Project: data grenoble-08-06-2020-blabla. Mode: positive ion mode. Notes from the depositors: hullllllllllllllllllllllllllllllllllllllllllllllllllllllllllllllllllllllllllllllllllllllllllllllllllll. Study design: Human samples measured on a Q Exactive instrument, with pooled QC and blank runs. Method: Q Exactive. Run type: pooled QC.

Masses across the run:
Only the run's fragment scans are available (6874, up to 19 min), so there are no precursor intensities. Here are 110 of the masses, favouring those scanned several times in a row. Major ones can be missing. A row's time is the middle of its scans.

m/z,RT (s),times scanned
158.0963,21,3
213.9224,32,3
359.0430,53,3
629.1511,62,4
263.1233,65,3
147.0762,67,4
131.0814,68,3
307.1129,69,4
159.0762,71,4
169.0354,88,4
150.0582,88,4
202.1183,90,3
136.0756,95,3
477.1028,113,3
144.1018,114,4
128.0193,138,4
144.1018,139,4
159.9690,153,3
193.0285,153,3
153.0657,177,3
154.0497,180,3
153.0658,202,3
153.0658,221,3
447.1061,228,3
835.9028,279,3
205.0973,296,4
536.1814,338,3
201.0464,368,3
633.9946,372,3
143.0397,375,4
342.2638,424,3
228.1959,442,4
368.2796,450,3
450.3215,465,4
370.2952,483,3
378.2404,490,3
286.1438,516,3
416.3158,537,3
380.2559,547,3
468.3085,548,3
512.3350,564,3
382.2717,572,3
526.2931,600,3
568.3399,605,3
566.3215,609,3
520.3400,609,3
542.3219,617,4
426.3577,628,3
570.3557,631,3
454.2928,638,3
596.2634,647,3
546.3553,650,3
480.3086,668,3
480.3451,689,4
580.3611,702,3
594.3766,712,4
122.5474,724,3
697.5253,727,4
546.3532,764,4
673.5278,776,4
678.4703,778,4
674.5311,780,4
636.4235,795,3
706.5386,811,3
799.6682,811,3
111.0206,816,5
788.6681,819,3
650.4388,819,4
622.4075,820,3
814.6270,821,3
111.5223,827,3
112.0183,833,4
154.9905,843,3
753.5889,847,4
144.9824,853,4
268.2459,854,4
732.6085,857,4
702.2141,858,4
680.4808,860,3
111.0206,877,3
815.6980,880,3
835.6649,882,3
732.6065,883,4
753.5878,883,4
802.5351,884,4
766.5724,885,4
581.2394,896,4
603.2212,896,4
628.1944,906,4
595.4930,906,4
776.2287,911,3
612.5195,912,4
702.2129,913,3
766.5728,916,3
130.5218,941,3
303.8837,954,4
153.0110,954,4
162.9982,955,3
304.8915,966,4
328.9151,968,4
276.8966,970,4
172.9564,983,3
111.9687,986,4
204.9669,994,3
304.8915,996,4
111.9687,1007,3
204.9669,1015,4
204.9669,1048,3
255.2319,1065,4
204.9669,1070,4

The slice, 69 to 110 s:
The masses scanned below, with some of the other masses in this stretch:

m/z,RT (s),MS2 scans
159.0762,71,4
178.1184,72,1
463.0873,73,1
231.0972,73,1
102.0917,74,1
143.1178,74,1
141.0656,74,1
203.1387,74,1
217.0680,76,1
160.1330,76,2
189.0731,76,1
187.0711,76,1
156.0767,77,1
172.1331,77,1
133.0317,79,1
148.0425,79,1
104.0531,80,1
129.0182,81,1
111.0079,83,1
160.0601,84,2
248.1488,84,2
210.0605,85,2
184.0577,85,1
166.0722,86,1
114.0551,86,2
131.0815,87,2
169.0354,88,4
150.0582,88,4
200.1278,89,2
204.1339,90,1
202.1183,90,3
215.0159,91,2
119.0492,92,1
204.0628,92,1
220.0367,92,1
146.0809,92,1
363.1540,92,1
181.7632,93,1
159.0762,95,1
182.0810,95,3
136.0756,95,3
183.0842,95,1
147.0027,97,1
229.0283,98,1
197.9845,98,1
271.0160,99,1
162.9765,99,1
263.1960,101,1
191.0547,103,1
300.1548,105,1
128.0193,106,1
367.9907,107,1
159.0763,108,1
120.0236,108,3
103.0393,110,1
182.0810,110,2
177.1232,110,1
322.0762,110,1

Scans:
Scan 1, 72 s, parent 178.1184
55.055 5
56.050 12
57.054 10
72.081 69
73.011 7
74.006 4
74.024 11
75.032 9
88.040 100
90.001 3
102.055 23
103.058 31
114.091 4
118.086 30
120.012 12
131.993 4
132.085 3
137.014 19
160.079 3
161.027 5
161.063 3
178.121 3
Best ion formula, uncertain: C6H16N3O3+. Confidence 0.87.
Annotated peaks:
55.055: C4H7+
56.050: C3H6N+
72.081: C4H10N+
74.024: C2H4NO2+
88.040: C3H6NO2+ loss of C3H10N2O
102.055: C4H8NO2+ loss of C2H8N2O
118.086: C5H12NO2+ loss of CH4N2O
178.121: precursor

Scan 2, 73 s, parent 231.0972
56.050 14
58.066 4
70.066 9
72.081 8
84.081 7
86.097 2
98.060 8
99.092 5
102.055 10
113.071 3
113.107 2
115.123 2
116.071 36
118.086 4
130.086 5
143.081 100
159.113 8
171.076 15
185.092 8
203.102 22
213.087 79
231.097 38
Ion C9H15N2O5+, likely [M+H]+ of C9H14N2O5; structure open. Confidence 0.96. Likely class: Carboxylic acids and derivatives.
Annotated peaks:
56.050: C3H6N+
58.066: C3H8N+
70.066: C4H8N+
72.081: C4H10N+
84.081: C5H10N+
98.060: C5H8NO+
99.092: C5H11N2+
102.055: C4H8NO2+
116.071: C5H10NO2+
118.086: C5H12NO2+
130.086: C6H12NO2+
143.081: C6H11N2O2+ loss of C3H4O3
159.113: C7H15N2O2+ loss of C2O3
231.097: precursor

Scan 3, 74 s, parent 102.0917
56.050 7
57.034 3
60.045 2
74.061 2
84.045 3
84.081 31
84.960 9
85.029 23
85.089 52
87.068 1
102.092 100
Ion formula C5H12NO+; adduct and structure open. Confidence 0.91.
Annotated peaks:
56.050: C3H6N+ loss of C2H6O
57.034: C3H5O+ loss of C2H7N
74.061: C3H8NO+ loss of C2H4
84.081: C5H10N+ loss of H2O
102.092: precursor

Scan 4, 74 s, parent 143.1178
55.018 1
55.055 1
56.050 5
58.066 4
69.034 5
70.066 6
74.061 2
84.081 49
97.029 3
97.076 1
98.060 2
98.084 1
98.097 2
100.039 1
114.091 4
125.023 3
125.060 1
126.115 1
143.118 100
Ion formula C7H15N2O+; adduct and structure open. Confidence 0.99.
Annotated peaks:
56.050: C3H6N+ loss of C4H9NO
58.066: C3H8N+ loss of C4H7NO
69.034: C4H5O+ loss of C3H10N2
70.066: C4H8N+ loss of C3H7NO
84.081: C5H10N+ loss of C2H5NO
114.091: C6H12NO+ loss of CH3N
143.118: precursor

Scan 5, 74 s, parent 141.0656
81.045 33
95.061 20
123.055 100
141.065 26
Tentatively imidazole propionate, O=C(O)CCc1c[nH]cn1 (C6H8N2O2, [M+H]+). Confidence 0.53.
Annotated peaks:
81.045: C4H5N2+ loss of C2H4O2
95.061: C5H7N2+ loss of CH2O2
123.055: C6H7N2O+ loss of H2O
141.065: precursor
Chance of each structure for C6H8N2O2 [M+H]+:
imidazole propionate, O=C(O)CCc1c[nH]cn1 0.53
2-(1,2-dihydropyrazin-2-yl)acetic acid, O=C(O)CC1C=NC=CN1 0.05
something else 0.42

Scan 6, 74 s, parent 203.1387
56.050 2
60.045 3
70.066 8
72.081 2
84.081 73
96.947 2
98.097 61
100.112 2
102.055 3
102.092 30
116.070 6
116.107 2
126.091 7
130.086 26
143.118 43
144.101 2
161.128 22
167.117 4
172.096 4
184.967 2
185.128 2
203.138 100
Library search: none. No formula scored well. Losses from the precursor: C2H2O to 161.128, C2H4O2 to 143.118. Small ions: 102.092 C5H12NO+, 98.097 C6H12N+, 84.081 C5H10N+, 70.066 C4H8N+.

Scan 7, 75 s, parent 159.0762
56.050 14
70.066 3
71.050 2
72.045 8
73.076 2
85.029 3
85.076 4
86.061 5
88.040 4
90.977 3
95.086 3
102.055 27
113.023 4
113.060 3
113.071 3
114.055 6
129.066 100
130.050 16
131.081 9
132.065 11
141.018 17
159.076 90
Ion formula C6H11N2O3+; adduct and structure open. Confidence 0.97. Likely class: Carboxylic acids and derivatives.
Annotated peaks:
56.050: C3H6N+
72.045: C3H6NO+ loss of C3H5NO2
85.076: C4H9N2+ loss of C2H2O3
86.061: C4H8NO+ loss of C2H3NO2
88.040: C3H6NO2+ loss of C3H5NO
102.055: C4H8NO2+ loss of C2H3NO
113.023: C5H5O3+ loss of CH6N2
114.055: C5H8NO2+ loss of CH3NO
129.066: C5H9N2O2+ loss of CH2O
130.050: C5H8NO3+ loss of CH3N
131.081: C5H11N2O2+ loss of CO
132.065: C5H10NO3+ loss of HCN
159.076: precursor
Chance of each structure for C6H10N2O3 [M+H]+:
2-[cyanomethyl(2-hydroxyethyl)amino]acetic acid, N#CCN(CCO)CC(=O)O 0.19
something else 0.81

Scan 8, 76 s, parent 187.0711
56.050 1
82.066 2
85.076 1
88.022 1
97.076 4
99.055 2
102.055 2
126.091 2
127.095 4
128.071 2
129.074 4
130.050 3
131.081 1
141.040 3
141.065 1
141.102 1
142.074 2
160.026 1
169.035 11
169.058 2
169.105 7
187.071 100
Ion formula C7H11N2O4+; adduct and structure open. A better scan would help confirm this.

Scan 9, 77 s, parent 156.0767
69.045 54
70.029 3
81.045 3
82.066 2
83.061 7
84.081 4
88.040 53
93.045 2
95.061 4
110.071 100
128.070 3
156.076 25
[M+H]+ of 3-(1-Pyrazolyl)-alanine (C6H9N3O2); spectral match. O=C(O)C(N)Cn1cccn1. (Carboxylic acids and derivatives).
Annotated peaks:
69.045: C3H5N2+ loss of C3H5NO2
70.029: C3H4NO+ loss of C3H6N2O
81.045: C4H5N2+ (piece *Cn1cccn1)
83.061: C4H7N2+ (piece *Cn1cccn1)
84.081: C5H10N+ loss of CN2O2
88.040: C3H6NO2+ loss of C3H4N2
110.071: C5H8N3+ loss of CH2O2
156.076: precursor

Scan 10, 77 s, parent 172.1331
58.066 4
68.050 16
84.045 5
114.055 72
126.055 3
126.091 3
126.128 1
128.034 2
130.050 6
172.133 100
Ion formula C9H18NO2+; adduct and structure open. Confidence 0.91.
Annotated peaks:
58.066: C3H8N+
68.050: C4H6N+
84.045: C4H6NO+ loss of C5H12O
114.055: C5H8NO2+ loss of C4H10
172.133: precursor

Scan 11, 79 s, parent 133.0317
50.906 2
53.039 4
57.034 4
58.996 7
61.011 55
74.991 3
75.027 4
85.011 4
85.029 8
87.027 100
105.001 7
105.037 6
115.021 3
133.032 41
Ion formula C5H9O2S+; adduct and structure open. Confidence 1.00. Likely class: Lactones.
Annotated peaks:
58.996: C2H3S+ loss of C3H6O2
61.011: C2H5S+ loss of C3H4O2
85.029: C4H5O2+ loss of CH4S
87.027: C4H7S+ loss of CH2O2
105.001: C3H5O2S+ loss of C2H4
105.037: C4H9OS+ loss of CO
133.032: precursor

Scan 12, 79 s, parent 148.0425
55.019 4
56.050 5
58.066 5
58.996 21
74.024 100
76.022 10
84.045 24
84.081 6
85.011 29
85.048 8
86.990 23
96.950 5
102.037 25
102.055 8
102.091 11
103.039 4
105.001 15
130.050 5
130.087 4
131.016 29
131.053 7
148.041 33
Ion formula C5H10NO2S+; adduct and structure open. Confidence 1.00. Likely class: Carboxylic acids and derivatives.
Annotated peaks:
55.019: C3H3O+ loss of C2H7NOS
56.050: C3H6N+ loss of C2H4O2S
58.066: C3H8N+ loss of C2H2O2S
58.996: C2H3S+ loss of C3H7NO2
74.024: C2H4NO2+ loss of C3H6S
76.022: C2H6NS+ loss of C3H4O2
84.045: C4H6NO+ loss of CH4OS
84.081: C5H10N+ loss of O2S
85.011: C4H5S+ loss of CH5NO2
86.990: C3H3OS+ loss of C2H7NO
102.037: C4H8NS+ loss of CH2O2
102.055: C4H8NO2+ loss of CH2S
105.001: C3H5O2S+ loss of C2H5N
131.016: C5H7O2S+ loss of NH3

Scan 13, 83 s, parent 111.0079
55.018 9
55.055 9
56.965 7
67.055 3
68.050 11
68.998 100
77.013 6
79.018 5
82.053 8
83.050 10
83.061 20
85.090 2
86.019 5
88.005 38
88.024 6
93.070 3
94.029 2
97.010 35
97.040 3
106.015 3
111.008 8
Ion formula C5H3O3+; adduct and structure open. May be an in-source fragment.

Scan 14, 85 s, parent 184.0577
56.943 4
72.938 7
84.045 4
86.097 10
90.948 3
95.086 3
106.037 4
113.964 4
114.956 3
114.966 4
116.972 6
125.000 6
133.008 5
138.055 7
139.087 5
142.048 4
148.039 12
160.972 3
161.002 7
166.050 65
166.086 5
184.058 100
Ion C6H11NNaO4+, likely [M+Na]+ of C6H11NO4; structure open.

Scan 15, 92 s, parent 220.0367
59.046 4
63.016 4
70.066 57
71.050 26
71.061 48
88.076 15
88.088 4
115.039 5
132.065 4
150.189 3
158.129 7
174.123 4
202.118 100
Best ion formula, uncertain: C9H11KNO3+. This ion alone may not settle the call. Some main peaks are unassigned, so the spectrum may be mixed.

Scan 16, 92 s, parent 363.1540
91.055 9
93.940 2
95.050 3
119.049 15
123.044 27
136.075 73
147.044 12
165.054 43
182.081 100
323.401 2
Tentatively Tyrosine, NC(Cc1ccc(O)cc1)C(=O)O (C9H11NO3, [2M+H]+). This ion alone may not settle the call. Confidence 0.70.
Annotated peaks:
91.055: C7H7+
119.049: C8H7O+
123.044: C7H7O2+
136.075: C8H10NO+
165.054: C9H9O3+
182.081: C9H12NO3+

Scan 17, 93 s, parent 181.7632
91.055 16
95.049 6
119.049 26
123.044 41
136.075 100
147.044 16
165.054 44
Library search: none. No formula scored well.

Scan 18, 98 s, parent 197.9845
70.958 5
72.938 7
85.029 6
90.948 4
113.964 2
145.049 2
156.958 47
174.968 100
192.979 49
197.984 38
Likely inorganic or metal-containing ion. Confidence 0.80.

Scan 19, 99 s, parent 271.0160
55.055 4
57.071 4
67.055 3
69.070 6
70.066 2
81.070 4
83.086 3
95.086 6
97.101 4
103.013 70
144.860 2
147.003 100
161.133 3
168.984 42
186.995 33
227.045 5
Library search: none. No formula scored well. Small ions: 69.070 C5H9+.

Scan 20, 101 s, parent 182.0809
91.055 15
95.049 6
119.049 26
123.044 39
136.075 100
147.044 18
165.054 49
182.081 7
Appears at about the same time as scan 16, and together they fit one molecule, C9H11NO3, as [2M+H]+ there and [M+H]+ here. Tyrosine, NC(Cc1ccc(O)cc1)C(=O)O; C9H11NO3, [M+H]+. No standard was run. Confidence 0.92. Likely class: Carboxylic acids and derivatives.
Annotated peaks:
91.055: C7H7+ benzyl/tropylium
95.049: C6H7O+ (piece *c1ccc(O)cc1)
119.049: C8H7O+ loss of CH5NO2
123.044: C7H7O2+ loss of C2H5NO
136.075: C8H10NO+ tyrosine immonium
147.044: C9H7O2+ loss of H2O + NH3
165.054: C9H9O3+ loss of NH3
182.081: precursor
Chance of each structure for C9H11NO3 [M+H]+:
Tyrosine, NC(Cc1ccc(O)cc1)C(=O)O 0.92
something else 0.08

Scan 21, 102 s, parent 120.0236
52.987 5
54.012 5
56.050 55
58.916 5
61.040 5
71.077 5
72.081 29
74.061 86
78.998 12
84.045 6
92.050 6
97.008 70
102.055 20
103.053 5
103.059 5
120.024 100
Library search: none. No formula scored well. Small ions: 56.050 C3H6N+.

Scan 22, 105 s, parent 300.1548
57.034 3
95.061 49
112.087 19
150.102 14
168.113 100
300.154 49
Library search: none. Tentative formulas, best first: C12H19N7NaO+, score 0.35. Losses from the precursor: C5H8O4 to 168.113. Small ions: 112.087 C5H10N3+, 95.061 C5H7N2+.

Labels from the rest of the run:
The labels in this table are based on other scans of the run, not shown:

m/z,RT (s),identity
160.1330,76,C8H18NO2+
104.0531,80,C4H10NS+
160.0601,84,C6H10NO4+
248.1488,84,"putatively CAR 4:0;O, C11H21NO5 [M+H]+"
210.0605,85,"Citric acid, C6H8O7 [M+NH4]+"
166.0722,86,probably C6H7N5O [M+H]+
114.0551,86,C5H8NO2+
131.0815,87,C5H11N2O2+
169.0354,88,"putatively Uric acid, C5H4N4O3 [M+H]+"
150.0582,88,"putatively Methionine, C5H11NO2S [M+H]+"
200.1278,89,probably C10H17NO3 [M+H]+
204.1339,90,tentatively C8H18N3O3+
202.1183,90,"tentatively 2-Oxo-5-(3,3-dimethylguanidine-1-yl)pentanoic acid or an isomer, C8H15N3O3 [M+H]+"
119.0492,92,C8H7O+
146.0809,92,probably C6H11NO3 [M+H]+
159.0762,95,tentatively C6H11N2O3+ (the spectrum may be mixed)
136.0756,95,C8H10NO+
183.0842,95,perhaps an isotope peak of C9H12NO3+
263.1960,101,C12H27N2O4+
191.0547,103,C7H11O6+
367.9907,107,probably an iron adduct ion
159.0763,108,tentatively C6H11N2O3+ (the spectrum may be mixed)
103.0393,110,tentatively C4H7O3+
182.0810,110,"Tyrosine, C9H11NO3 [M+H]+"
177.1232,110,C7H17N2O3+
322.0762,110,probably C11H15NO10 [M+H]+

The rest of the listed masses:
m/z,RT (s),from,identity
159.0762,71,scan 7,C6H11N2O3+
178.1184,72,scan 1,tentatively C6H16N3O3+
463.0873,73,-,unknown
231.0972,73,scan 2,probably C9H14N2O5 [M+H]+
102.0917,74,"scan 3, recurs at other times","C5H12NO+ (perhaps background, or a peak's tail)"
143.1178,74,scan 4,C7H15N2O+
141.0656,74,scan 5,"tentatively imidazole propionate, C6H8N2O2 [M+H]+"
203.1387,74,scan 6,unknown
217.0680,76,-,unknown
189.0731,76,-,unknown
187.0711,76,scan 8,probably C7H11N2O4+
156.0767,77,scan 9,"putatively 3-(1-Pyrazolyl)-alanine, C6H9N3O2 [M+H]+"
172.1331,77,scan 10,C9H18NO2+
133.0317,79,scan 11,C5H9O2S+
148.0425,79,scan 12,C5H10NO2S+
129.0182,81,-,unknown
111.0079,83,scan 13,probably C5H3O3+
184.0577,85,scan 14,probably C6H11NO4 [M+Na]+
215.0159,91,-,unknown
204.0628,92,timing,probably [M+Na]+ of the molecule that gives 182.0810 (Tyrosine)
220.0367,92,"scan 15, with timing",probably [M+K]+ of the molecule that gives 182.0810 (Tyrosine)
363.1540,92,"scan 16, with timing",probably [2M+H]+ of the molecule that gives 182.0810 (Tyrosine)
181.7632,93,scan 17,unknown
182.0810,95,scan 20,"Tyrosine, C9H11NO3 [M+H]+"
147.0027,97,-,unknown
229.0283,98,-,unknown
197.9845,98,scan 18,probably an inorganic or metal-containing ion
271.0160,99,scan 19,unknown
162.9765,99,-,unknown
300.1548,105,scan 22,unknown
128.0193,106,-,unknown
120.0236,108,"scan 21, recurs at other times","unknown (perhaps background, or a peak's tail)"

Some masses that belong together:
- At 95 s, 4 masses probably come from one molecule, Tyrosine (C9H11NO3): 182.0810 [M+H]+, 204.0628 [M+Na]+, 220.0367 [M+K]+ and 363.1540 [2M+H]+.